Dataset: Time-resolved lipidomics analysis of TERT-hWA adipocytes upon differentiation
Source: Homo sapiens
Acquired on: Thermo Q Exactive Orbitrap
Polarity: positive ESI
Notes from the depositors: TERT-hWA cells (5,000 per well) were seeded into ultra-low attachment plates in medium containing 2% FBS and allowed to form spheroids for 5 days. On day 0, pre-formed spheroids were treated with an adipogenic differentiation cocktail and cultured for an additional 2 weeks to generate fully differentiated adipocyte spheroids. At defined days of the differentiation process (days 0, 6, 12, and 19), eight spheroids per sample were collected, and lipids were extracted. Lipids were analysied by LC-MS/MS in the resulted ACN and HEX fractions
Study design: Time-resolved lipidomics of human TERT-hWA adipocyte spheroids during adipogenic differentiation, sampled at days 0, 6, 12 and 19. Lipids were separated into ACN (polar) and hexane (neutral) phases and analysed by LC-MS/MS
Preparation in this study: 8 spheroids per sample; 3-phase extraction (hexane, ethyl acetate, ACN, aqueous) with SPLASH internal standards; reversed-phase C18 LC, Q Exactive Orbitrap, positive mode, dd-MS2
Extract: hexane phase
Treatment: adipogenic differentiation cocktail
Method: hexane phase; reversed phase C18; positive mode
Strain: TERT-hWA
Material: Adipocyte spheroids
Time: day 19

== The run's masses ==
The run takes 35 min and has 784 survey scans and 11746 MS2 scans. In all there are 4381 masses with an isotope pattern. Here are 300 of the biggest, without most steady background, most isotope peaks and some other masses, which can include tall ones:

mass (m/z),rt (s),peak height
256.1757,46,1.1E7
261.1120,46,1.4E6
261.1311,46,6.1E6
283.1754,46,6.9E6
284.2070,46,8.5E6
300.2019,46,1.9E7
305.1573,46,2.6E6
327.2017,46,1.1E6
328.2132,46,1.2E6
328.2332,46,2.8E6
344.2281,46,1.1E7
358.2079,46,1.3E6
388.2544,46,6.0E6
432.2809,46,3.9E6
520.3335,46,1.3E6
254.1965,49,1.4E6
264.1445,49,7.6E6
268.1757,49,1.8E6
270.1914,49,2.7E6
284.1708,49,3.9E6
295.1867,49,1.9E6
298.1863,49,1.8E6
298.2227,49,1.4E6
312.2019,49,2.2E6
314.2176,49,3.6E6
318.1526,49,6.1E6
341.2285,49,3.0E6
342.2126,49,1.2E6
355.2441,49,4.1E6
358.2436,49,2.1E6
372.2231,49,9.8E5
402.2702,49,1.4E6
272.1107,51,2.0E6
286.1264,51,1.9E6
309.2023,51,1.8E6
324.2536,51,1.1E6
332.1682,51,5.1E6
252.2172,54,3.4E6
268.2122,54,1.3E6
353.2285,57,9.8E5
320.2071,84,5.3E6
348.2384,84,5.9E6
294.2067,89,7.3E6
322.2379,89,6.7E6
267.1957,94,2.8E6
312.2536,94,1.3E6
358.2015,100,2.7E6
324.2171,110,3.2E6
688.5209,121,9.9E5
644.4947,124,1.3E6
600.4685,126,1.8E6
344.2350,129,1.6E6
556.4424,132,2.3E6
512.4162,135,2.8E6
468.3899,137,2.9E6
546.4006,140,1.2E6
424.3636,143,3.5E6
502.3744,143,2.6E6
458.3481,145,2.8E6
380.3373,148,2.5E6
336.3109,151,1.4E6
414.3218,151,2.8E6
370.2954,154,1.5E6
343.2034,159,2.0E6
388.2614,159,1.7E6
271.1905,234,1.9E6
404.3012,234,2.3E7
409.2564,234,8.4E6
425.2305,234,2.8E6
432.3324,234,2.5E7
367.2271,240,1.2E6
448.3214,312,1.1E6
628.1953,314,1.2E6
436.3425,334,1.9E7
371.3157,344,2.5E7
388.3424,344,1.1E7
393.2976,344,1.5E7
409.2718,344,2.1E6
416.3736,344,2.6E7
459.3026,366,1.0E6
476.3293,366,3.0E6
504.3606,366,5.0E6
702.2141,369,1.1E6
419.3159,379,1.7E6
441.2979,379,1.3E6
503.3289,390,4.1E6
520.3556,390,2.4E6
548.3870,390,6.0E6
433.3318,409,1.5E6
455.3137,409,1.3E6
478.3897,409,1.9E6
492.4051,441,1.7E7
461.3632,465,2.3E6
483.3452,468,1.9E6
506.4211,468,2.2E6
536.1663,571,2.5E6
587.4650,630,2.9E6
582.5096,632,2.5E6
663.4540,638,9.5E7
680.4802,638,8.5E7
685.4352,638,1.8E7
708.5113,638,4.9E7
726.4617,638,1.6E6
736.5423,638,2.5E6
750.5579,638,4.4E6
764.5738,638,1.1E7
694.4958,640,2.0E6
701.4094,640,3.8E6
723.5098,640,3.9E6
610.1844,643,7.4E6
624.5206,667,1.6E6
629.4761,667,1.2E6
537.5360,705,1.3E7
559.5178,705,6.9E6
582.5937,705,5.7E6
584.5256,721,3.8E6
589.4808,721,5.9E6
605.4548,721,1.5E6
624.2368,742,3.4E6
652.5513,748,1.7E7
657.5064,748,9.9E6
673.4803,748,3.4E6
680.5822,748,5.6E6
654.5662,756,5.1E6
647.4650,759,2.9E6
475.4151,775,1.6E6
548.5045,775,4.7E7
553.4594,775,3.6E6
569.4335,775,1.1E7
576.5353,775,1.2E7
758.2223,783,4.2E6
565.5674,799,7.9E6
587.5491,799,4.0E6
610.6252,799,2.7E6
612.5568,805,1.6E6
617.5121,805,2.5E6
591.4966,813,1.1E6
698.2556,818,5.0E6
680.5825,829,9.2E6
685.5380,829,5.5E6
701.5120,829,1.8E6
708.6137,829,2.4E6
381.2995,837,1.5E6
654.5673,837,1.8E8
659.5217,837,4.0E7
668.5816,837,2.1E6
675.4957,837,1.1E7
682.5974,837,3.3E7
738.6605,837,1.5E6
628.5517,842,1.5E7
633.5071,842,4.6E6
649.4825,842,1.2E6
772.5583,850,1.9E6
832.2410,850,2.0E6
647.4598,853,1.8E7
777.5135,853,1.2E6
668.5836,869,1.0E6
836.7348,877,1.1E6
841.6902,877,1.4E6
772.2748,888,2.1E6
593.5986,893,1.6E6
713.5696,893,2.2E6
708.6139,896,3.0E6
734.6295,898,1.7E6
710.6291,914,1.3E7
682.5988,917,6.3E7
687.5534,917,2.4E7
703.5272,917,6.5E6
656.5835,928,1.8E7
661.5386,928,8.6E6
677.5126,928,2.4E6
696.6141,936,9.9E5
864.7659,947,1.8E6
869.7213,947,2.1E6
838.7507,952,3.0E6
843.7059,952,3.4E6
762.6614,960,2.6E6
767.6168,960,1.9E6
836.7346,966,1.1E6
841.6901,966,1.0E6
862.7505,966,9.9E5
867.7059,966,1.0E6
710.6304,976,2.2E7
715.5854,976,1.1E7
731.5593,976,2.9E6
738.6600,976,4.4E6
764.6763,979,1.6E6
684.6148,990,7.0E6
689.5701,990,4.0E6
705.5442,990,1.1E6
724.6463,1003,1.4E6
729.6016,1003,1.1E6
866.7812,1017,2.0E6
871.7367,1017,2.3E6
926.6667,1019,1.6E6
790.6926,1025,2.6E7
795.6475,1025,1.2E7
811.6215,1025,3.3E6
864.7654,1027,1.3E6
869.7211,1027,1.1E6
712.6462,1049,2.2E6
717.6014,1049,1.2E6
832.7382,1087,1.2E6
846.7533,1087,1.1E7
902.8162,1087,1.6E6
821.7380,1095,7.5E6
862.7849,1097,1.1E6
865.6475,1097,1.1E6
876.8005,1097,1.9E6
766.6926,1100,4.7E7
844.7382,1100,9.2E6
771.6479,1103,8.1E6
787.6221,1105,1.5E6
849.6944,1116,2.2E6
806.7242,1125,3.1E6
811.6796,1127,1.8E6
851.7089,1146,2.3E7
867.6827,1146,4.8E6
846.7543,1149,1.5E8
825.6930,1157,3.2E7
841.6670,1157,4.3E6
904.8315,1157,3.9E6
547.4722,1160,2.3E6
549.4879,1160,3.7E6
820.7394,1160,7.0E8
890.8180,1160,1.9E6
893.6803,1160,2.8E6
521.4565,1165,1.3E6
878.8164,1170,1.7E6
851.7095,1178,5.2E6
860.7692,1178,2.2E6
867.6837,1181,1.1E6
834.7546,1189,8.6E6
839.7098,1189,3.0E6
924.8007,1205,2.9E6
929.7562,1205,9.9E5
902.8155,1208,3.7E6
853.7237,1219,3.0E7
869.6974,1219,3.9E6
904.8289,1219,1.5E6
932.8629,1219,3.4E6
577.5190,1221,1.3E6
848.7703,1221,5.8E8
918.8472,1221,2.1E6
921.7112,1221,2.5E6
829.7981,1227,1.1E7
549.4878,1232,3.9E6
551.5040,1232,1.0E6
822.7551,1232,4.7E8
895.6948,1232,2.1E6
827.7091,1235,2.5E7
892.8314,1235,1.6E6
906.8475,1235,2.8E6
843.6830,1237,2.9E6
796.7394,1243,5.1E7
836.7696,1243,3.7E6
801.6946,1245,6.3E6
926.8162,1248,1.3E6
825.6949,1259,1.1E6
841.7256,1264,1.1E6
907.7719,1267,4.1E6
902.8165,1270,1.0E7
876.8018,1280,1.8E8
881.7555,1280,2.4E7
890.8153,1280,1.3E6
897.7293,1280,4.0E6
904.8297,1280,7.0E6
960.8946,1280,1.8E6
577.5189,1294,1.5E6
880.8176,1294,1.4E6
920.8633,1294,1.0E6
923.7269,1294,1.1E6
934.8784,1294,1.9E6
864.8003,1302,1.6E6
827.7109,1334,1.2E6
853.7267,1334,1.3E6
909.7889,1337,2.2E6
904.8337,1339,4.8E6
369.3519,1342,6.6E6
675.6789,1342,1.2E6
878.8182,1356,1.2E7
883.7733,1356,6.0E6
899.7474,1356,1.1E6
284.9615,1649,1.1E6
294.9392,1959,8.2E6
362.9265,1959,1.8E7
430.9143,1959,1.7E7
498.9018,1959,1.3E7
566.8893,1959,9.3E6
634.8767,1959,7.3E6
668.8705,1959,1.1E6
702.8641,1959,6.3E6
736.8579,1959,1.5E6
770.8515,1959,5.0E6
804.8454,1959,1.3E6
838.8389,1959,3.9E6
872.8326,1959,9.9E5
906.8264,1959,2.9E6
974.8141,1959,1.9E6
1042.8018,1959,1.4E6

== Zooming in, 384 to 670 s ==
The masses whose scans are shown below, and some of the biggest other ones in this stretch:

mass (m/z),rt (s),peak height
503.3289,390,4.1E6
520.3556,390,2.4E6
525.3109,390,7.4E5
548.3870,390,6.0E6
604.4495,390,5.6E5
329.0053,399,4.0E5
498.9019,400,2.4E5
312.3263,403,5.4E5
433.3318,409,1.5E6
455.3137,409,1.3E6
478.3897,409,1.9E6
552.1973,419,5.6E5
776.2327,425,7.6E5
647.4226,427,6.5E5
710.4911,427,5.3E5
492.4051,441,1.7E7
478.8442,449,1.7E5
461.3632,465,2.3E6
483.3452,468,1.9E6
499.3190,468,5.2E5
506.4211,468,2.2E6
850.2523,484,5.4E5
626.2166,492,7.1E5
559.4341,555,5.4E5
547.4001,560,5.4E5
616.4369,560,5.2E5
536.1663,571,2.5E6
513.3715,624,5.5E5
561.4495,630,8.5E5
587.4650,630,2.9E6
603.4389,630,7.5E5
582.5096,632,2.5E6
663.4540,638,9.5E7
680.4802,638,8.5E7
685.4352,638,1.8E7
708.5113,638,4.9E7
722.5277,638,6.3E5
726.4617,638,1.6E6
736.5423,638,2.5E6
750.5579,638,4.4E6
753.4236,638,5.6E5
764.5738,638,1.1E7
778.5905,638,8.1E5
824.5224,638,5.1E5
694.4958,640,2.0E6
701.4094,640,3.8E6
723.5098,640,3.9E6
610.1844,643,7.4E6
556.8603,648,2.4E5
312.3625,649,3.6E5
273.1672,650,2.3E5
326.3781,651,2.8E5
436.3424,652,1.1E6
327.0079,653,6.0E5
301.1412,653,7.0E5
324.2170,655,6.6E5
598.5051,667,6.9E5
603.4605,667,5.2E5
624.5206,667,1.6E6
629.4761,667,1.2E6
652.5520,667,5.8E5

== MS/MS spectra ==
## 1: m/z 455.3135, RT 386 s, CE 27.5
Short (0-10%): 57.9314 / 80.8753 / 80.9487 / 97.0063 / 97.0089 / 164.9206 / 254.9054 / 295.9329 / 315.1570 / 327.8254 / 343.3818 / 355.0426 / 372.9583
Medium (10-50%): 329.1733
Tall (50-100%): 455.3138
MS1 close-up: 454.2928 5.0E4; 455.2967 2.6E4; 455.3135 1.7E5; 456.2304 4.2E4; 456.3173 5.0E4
Ion formula C27H44NaO4+; adduct and structure open. This scan alone may not settle the call.

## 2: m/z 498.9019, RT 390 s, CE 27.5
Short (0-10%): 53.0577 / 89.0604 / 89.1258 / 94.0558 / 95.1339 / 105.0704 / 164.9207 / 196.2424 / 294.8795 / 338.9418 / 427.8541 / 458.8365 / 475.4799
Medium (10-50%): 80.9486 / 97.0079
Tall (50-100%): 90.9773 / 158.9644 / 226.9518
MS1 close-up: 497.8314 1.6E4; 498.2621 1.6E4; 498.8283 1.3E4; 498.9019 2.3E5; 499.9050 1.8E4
Likely salt cluster ion.

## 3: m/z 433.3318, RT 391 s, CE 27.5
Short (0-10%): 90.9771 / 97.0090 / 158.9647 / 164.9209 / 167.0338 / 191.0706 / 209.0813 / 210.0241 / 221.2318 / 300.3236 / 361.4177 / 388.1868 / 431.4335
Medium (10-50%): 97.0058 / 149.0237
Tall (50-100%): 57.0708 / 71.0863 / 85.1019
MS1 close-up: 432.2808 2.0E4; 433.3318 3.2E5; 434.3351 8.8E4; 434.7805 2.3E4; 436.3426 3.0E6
Likely formula C27H44O4 ([M+H]+, ion C27H45O4+). Likely class: Benzene and substituted derivatives.
Assigned peaks: 209.0813 C11H13O4+; 191.0706 C11H11O3+; 167.0338 C8H7O4+; 149.0237 C8H5O3+; 85.1019 C6H13+; 71.0863 C5H11+; 57.0708 C4H9+
Candidates for C27H44O4 [M+H]+, with the chance of each: CC(C)CCCCCCCOC(=O)c1ccccc1C(=O)OCCCCCCC(C)C: 14%; 2-O-decyl 1-O-nonyl benzene-1,2-dicarboxylate, CCCCCCCCCCOC(=O)c1ccccc1C(=O)OCCCCCCCCC: 9%; not listed: 77%

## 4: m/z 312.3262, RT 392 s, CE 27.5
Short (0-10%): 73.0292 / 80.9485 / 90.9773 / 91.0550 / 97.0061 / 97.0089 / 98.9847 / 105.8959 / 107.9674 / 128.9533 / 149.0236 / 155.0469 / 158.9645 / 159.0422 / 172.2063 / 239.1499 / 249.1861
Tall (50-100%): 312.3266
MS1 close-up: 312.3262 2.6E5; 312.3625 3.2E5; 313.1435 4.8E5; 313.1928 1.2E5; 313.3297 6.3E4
Fragments with one fitting formula: 172.2063 C11H26N+, 91.0550 C7H7+, 73.0292 C3H5O2+. Possible markers: 91.0550 (benzyl or tropylium). No formula scored well. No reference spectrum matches. The spectrum may be mixed.

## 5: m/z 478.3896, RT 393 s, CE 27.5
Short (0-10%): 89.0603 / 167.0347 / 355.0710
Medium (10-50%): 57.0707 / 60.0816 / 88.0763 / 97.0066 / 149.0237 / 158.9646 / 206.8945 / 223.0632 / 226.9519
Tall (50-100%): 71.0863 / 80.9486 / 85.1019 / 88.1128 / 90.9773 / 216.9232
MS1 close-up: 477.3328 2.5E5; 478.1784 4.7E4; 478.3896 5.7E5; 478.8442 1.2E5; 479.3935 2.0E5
Best ion formula, uncertain: C29H52NO4+. This scan alone may not settle the call. Much of the strong signal is not assigned to this ion.

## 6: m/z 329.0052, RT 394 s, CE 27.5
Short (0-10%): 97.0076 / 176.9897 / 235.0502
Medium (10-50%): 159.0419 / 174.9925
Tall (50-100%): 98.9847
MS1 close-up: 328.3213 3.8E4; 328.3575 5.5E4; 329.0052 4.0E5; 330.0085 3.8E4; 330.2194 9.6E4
Best ion formula, uncertain: C9H19Cl3O4P+. What was isolated is the M+2 isotope of that ion.

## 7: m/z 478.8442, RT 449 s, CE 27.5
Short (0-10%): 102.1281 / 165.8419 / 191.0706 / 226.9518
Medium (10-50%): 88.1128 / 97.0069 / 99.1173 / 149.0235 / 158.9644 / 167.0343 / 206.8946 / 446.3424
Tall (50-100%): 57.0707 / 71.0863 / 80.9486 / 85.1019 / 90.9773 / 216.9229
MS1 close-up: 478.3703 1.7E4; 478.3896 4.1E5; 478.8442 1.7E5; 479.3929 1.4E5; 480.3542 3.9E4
Likely salt cluster ion: C5H5O10Cl2Na8+. The spectrum may be mixed.

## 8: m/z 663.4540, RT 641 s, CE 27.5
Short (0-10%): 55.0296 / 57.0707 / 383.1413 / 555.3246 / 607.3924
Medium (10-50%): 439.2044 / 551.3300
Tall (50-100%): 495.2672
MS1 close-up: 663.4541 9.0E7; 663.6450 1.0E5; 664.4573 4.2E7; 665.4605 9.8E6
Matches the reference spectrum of Tris(2,4-di-tert-butylphenyl)phosphate. Formula C42H63O4P, ion [M+H]+, structure C(C)(C)(C)c1ccc(OP(=O)(Oc2ccc(C(C)(C)C)cc2C(C)(C)C)Oc2ccc(C(C)(C)C)cc2C(C)(C)C)c(C(C)(C)C)c1. Stereochemistry is not determined. (Organic phosphoric acids and derivatives).
Assigned peaks: 607.3924 C38H56O4P+; 551.3300 C34H48O4P+; 495.2672 C30H40O4P+; 439.2044 C26H32O4P+; 383.1413 C22H24O4P+

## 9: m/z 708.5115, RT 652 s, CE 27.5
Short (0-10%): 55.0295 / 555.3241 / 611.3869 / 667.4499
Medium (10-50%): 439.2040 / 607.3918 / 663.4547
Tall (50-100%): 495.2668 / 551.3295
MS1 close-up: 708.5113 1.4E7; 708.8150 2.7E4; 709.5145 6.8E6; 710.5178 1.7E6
Losses from the precursor: C2H7N to 663.4547. Fragments with one fitting formula: 55.0295 C2H3N2+. Ranked ion formulas (unconfirmed): C46H66N3O3+ 0.31. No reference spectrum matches.

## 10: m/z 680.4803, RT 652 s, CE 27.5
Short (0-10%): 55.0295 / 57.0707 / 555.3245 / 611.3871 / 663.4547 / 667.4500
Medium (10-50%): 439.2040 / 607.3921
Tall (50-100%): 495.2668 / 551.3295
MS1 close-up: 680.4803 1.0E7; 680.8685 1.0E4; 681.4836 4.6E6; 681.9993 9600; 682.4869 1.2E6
Appears at about the same time as scan 8, and the two masses fit one molecule, C42H63O4P, as [M+H]+ there and [M+NH4]+ here. Tentatively Tris(2,4-di-tert-butylphenyl)phosphate, CC(C)(C)c1ccc(OP(=O)(Oc2ccc(C(C)(C)C)cc2C(C)(C)C)Oc2ccc(C(C)(C)C)cc2C(C)(C)C)c(C(C)(C)C)c1 (C42H63O4P, [M+NH4]+). Likely class: Organic phosphoric acids and derivatives.
Assigned peaks: 663.4547 C42H64O4P+; 607.3921 C38H56O4P+; 551.3295 C34H48O4P+; 495.2668 C30H40O4P+; 439.2040 C26H32O4P+
Candidates for C42H63O4P [M+NH4]+, with the chance of each: Tris(2,4-di-tert-butylphenyl)phosphate, CC(C)(C)c1ccc(OP(=O)(Oc2ccc(C(C)(C)C)cc2C(C)(C)C)Oc2ccc(C(C)(C)C)cc2C(C)(C)C)c(C(C)(C)C)c1: 64%; not listed: 36%

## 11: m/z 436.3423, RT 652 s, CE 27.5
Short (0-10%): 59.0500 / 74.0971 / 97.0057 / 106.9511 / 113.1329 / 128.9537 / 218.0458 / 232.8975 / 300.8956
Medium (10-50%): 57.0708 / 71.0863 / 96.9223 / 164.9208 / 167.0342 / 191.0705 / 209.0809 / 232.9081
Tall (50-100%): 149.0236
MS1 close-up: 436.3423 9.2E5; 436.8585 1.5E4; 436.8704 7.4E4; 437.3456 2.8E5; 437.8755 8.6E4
[M+NH4]+ of C26H42O4; a weak lead is Diisononyl phthalate, CC(C)CCCCCCOC(=O)c1ccccc1C(=O)OCCCCCCC(C)C or something close to it. Likely class: Benzene and substituted derivatives.
Assigned peaks: 209.0809 C11H13O4+; 191.0705 C11H11O3+; 167.0342 C8H7O4+; 149.0236 C8H5O3+; 113.1329 C8H17+; 71.0863 C5H11+; 57.0708 C4H9+
Candidates for C26H42O4 [M+NH4]+, with the chance of each: Diisononyl phthalate, CC(C)CCCCCCOC(=O)c1ccccc1C(=O)OCCCCCCC(C)C: 27%; 3-O-pentadecyl 1-O-propyl benzene-1,3-dicarboxylate, CCCCCCCCCCCCCCCOC(=O)c1cccc(C(=O)OCCC)c1: 3%; Dinonyl phthalate, CCCCCCCCCOC(=O)c1ccccc1C(=O)OCCCCCCCCC: 3%; Octyl decyl phthalate, CCCCCCCCCCOC(=O)c1ccccc1C(=O)OCCCCCCCC: 3%; not listed: 64%

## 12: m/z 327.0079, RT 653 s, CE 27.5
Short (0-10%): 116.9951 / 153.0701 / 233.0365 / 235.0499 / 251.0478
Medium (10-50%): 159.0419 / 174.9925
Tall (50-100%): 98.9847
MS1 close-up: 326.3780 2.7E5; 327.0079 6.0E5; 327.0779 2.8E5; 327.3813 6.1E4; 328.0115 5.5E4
Best ion formula, uncertain: C9H19Cl3O4P+.

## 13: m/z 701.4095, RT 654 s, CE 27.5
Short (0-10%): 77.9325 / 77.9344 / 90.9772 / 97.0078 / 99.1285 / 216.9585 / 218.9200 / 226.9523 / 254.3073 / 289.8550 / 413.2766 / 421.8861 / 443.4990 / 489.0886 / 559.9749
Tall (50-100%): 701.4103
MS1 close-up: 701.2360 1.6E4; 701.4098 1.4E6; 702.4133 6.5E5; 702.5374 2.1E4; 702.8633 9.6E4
This mass peaks at the same time as that of scan 8, and together they fit one molecule, C42H63O4P, as [M+H]+ there and [M+K]+ here. So this ion is probably C42H63KO4P+.

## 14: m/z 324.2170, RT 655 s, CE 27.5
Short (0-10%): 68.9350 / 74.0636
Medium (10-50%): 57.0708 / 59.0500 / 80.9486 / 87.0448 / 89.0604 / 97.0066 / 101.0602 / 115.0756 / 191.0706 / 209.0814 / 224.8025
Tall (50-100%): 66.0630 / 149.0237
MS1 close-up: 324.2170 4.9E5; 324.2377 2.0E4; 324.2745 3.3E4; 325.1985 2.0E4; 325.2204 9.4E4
Likely formula C18H26O4 ([M+NH4]+, ion C18H30NO4+). Likely class: Benzene and substituted derivatives.
Assigned peaks: 209.0814 C11H13O4+; 149.0237 C8H5O3+; 115.0756 C6H11O2+; 101.0602 C5H9O2+; 87.0448 C4H7O2+; 59.0500 C3H7O+; 57.0708 C4H9+
Candidates for C18H26O4 [M+NH4]+, with the chance of each: 2-O-heptyl 1-O-propyl benzene-1,2-dicarboxylate, CCCCCCCOC(=O)c1ccccc1C(=O)OCCC: 16%; CCCOC(=O)c1ccccc1C(=O)OC(C(C)C)C(C)C: 6%; 4-O-heptyl 1-O-propyl benzene-1,4-dicarboxylate, CCCCCCCOC(=O)c1ccc(C(=O)OCCC)cc1: 5%; 3-O-heptyl 1-O-propyl benzene-1,3-dicarboxylate, CCCCCCCOC(=O)c1cccc(C(=O)OCCC)c1: 3%; not listed: 70%

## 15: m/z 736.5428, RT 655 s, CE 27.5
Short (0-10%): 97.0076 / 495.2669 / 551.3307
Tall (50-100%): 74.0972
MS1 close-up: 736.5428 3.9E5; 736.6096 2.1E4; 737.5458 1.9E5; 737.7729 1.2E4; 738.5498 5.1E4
Fragments with one fitting formula: 74.0972 C4H12N+. Ranked ion formulas (unconfirmed): C46H75NO4P+ 0.17. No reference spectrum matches.

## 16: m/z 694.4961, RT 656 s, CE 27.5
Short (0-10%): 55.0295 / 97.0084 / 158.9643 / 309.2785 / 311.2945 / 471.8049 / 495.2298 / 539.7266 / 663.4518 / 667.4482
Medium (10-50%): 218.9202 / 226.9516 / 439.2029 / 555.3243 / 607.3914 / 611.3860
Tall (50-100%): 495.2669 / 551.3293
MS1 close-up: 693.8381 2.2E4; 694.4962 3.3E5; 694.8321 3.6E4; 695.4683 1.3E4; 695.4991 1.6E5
Ranked ion formulas (unconfirmed): C36H74NO7P2+ 0.13. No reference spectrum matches.

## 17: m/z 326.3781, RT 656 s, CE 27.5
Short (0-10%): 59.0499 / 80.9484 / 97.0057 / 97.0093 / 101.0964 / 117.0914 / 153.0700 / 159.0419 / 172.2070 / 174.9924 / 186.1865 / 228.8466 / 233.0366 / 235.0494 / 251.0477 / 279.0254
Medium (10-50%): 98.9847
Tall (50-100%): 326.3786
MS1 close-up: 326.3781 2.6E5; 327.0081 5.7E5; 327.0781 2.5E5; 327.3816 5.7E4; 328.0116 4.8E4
Best ion formula, uncertain: C22H48N+.

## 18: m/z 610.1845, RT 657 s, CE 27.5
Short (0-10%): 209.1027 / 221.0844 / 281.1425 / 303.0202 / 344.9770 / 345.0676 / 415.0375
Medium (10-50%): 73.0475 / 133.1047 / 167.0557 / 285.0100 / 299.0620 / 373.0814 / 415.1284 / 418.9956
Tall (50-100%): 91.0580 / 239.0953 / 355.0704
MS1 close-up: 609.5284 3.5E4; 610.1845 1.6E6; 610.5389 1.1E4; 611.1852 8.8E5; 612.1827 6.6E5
Likely siloxane background ion.

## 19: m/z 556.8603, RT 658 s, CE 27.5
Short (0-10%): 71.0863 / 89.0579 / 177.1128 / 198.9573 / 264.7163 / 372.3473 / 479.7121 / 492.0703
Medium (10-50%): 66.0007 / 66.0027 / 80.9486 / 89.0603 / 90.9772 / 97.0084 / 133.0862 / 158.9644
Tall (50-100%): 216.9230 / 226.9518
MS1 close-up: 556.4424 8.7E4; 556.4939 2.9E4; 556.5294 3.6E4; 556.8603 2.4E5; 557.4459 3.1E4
Likely inorganic or metal-containing ion.

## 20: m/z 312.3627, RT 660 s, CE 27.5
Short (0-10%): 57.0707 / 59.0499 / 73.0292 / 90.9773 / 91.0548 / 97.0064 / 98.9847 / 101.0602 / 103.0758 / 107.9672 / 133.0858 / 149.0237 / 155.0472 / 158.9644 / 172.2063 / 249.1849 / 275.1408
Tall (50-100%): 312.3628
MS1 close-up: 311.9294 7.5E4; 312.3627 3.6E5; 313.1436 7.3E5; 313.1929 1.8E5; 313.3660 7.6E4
Best ion formula, uncertain: C21H46N+. This spectrum alone may not be enough to confirm it.

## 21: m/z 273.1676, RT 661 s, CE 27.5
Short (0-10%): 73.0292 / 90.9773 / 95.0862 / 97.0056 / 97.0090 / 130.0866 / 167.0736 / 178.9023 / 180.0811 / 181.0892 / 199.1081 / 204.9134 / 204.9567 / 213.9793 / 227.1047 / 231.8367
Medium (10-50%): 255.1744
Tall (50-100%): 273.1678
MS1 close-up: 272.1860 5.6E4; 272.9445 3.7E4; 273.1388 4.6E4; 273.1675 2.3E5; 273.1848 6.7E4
Ion formula C12H26NaO5+; adduct and structure open. This ion alone may not settle the call.

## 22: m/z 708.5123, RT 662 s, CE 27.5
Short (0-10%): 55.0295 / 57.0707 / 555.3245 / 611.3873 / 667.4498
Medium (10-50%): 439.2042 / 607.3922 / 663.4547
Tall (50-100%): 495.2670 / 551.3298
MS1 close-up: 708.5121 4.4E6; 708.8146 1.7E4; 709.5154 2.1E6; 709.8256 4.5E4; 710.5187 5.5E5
Losses from the precursor: C2H7N to 663.4547. Fragments with one fitting formula: 55.0295 C2H3N2+. No formula scored well. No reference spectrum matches.

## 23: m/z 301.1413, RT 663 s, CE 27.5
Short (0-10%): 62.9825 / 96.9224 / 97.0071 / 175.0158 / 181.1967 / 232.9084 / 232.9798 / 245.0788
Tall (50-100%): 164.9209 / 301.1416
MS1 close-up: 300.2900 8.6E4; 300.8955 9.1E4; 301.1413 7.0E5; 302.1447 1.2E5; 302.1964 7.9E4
Ion formula C16H22NaO4+; adduct and structure open. This ion alone may not settle the call. Much of the strong signal is not assigned to this ion.

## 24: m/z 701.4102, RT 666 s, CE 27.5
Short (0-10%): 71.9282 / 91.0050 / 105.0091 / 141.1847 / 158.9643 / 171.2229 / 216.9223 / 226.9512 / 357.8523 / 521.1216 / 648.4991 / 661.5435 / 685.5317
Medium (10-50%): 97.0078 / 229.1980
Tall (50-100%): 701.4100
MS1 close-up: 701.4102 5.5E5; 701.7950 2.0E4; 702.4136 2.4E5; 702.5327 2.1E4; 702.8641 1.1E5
This mass peaks at the same time as that of scan 8, and together they fit one molecule, C42H63O4P, as [M+H]+ there and [M+K]+ here. The ion is then C42H63KO4P+.

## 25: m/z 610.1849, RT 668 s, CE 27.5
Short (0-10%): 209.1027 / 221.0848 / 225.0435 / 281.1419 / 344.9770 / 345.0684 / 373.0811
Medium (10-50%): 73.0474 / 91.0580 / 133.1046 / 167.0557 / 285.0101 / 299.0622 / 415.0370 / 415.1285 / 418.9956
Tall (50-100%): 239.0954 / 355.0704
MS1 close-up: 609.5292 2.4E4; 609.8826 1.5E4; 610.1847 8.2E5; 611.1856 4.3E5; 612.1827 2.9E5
Likely siloxane background ion.

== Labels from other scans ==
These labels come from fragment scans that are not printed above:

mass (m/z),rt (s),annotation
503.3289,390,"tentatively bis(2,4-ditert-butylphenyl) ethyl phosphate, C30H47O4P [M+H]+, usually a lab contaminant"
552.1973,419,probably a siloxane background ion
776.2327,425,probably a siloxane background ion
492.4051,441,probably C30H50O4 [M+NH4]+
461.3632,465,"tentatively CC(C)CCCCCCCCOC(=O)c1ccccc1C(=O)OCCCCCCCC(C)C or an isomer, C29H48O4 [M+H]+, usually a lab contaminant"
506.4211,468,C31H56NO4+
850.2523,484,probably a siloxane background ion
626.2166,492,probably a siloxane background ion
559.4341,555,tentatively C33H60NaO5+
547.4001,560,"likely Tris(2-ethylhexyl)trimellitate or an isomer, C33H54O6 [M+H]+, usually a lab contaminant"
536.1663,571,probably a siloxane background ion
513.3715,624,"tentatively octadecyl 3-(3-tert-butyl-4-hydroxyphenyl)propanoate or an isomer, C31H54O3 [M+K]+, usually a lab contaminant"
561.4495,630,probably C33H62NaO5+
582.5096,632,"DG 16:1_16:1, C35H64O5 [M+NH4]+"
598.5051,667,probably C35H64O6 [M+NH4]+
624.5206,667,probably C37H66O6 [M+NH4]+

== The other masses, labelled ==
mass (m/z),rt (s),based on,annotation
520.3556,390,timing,"probably [M+NH4]+ of the molecule that gives 503.3289 (tentatively bis(2,4-ditert-butylphenyl) ethyl phosphate), usually a lab contaminant"
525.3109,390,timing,"probably [M+Na]+ of the molecule that gives 503.3289 (tentatively bis(2,4-ditert-butylphenyl) ethyl phosphate), usually a lab contaminant"
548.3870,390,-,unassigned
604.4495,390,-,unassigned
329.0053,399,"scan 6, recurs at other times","perhaps an isotope peak of C9H19Cl3O4P+ (perhaps background, or a peak's tail)"
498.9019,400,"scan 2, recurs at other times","probably a salt cluster ion (perhaps background, or a peak's tail)"
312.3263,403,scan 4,unassigned
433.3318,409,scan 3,probably C27H44O4 [M+H]+
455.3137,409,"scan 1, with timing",probably [M+Na]+ of the molecule that gives 433.3318 (C27H44O4)
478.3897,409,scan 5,tentatively C29H52NO4+ (the spectrum may be mixed)
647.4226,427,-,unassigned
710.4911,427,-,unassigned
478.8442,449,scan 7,probably a salt cluster ion
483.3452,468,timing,"probably [M+Na]+ of the molecule that gives 461.3632 (C29H48O4), usually a lab contaminant"
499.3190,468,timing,"probably [M+K]+ of the molecule that gives 461.3632 (C29H48O4), usually a lab contaminant"
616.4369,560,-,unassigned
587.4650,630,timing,probably [M+Na]+ of the molecule that gives 582.5096 (DG 16:1_16:1)
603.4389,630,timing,probably [M+K]+ of the molecule that gives 582.5096 (DG 16:1_16:1)
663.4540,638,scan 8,"putatively Tris(2,4-di-tert-butylphenyl)phosphate, C42H63O4P [M+H]+, usually a lab contaminant"
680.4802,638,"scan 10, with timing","probably [M+NH4]+ of the molecule that gives 663.4540 (putatively Tris(2,4-di-tert-butylphenyl)phosphate), usually a lab contaminant"
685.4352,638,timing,"probably [M+Na]+ of the molecule that gives 663.4540 (putatively Tris(2,4-di-tert-butylphenyl)phosphate), usually a lab contaminant"
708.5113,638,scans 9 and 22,unassigned
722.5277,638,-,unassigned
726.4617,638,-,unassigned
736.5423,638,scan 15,unassigned
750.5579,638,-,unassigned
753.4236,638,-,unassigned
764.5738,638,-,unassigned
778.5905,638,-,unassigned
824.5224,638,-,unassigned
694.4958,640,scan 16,unassigned
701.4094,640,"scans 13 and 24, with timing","probably [M+K]+ of the molecule that gives 663.4540 (putatively Tris(2,4-di-tert-butylphenyl)phosphate), usually a lab contaminant"
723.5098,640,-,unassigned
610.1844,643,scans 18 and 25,probably a siloxane background ion
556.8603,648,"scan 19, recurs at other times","probably an inorganic or metal-containing ion (perhaps background, or a peak's tail)"
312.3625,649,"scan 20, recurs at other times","tentatively C21H46N+ (perhaps background, or a peak's tail)"
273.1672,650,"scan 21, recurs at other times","probably C12H26NaO5+ (perhaps background, or a peak's tail)"
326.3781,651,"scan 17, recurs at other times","tentatively C22H48N+ (perhaps background, or a peak's tail)"
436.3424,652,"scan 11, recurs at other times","tentatively Diisononyl phthalate or an isomer, C26H42O4 [M+NH4]+, usually a lab contaminant (perhaps background, or a peak's tail)"
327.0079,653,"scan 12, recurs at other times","tentatively C9H19Cl3O4P+ (perhaps background, or a peak's tail)"
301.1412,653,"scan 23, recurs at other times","probably C16H22NaO4+ (the spectrum may be mixed) (perhaps background, or a peak's tail)"
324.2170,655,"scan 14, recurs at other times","probably C18H26O4 [M+NH4]+ (perhaps background, or a peak's tail)"
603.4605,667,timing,probably [M+Na]+ of the molecule that gives 598.5051 (C35H64O6)
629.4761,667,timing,probably [M+Na]+ of the molecule that gives 624.5206 (C37H66O6)
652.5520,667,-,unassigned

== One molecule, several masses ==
- At 390 s, 3 masses probably come from one molecule, tentatively bis(2,4-ditert-butylphenyl) ethyl phosphate (C30H47O4P), usually a lab contaminant: 503.3289 [M+H]+, 525.3109 [M+Na]+ and 520.3556 [M+NH4]+.
- At 409 s, 2 masses probably come from one molecule, C27H44O4: 433.3318 [M+H]+ and 455.3137 [M+Na]+.
- At 465 s, 3 masses probably come from one molecule, tentatively CC(C)CCCCCCCCOC(=O)c1ccccc1C(=O)OCCCCCCCC(C)C or an isomer (C29H48O4), usually a lab contaminant: 461.3632 [M+H]+, 483.3452 [M+Na]+ and 499.3190 [M+K]+.
- At 632 s, 3 masses probably come from one molecule, DG 16:1_16:1 (C35H64O5): 582.5096 [M+NH4]+, 587.4650 [M+Na]+ and 603.4389 [M+K]+.
- At 638 s, 4 masses probably come from one molecule, putatively Tris(2,4-di-tert-butylphenyl)phosphate (C42H63O4P), usually a lab contaminant: 663.4540 [M+H]+, 685.4352 [M+Na]+, 680.4802 [M+NH4]+ and 701.4094 [M+K]+.
- At 667 s, 2 masses probably come from one molecule, C37H66O6: 624.5206 [M+NH4]+ and 629.4761 [M+Na]+.
- At 667 s, 2 masses probably come from one molecule, C35H64O6: 598.5051 [M+NH4]+ and 603.4605 [M+Na]+.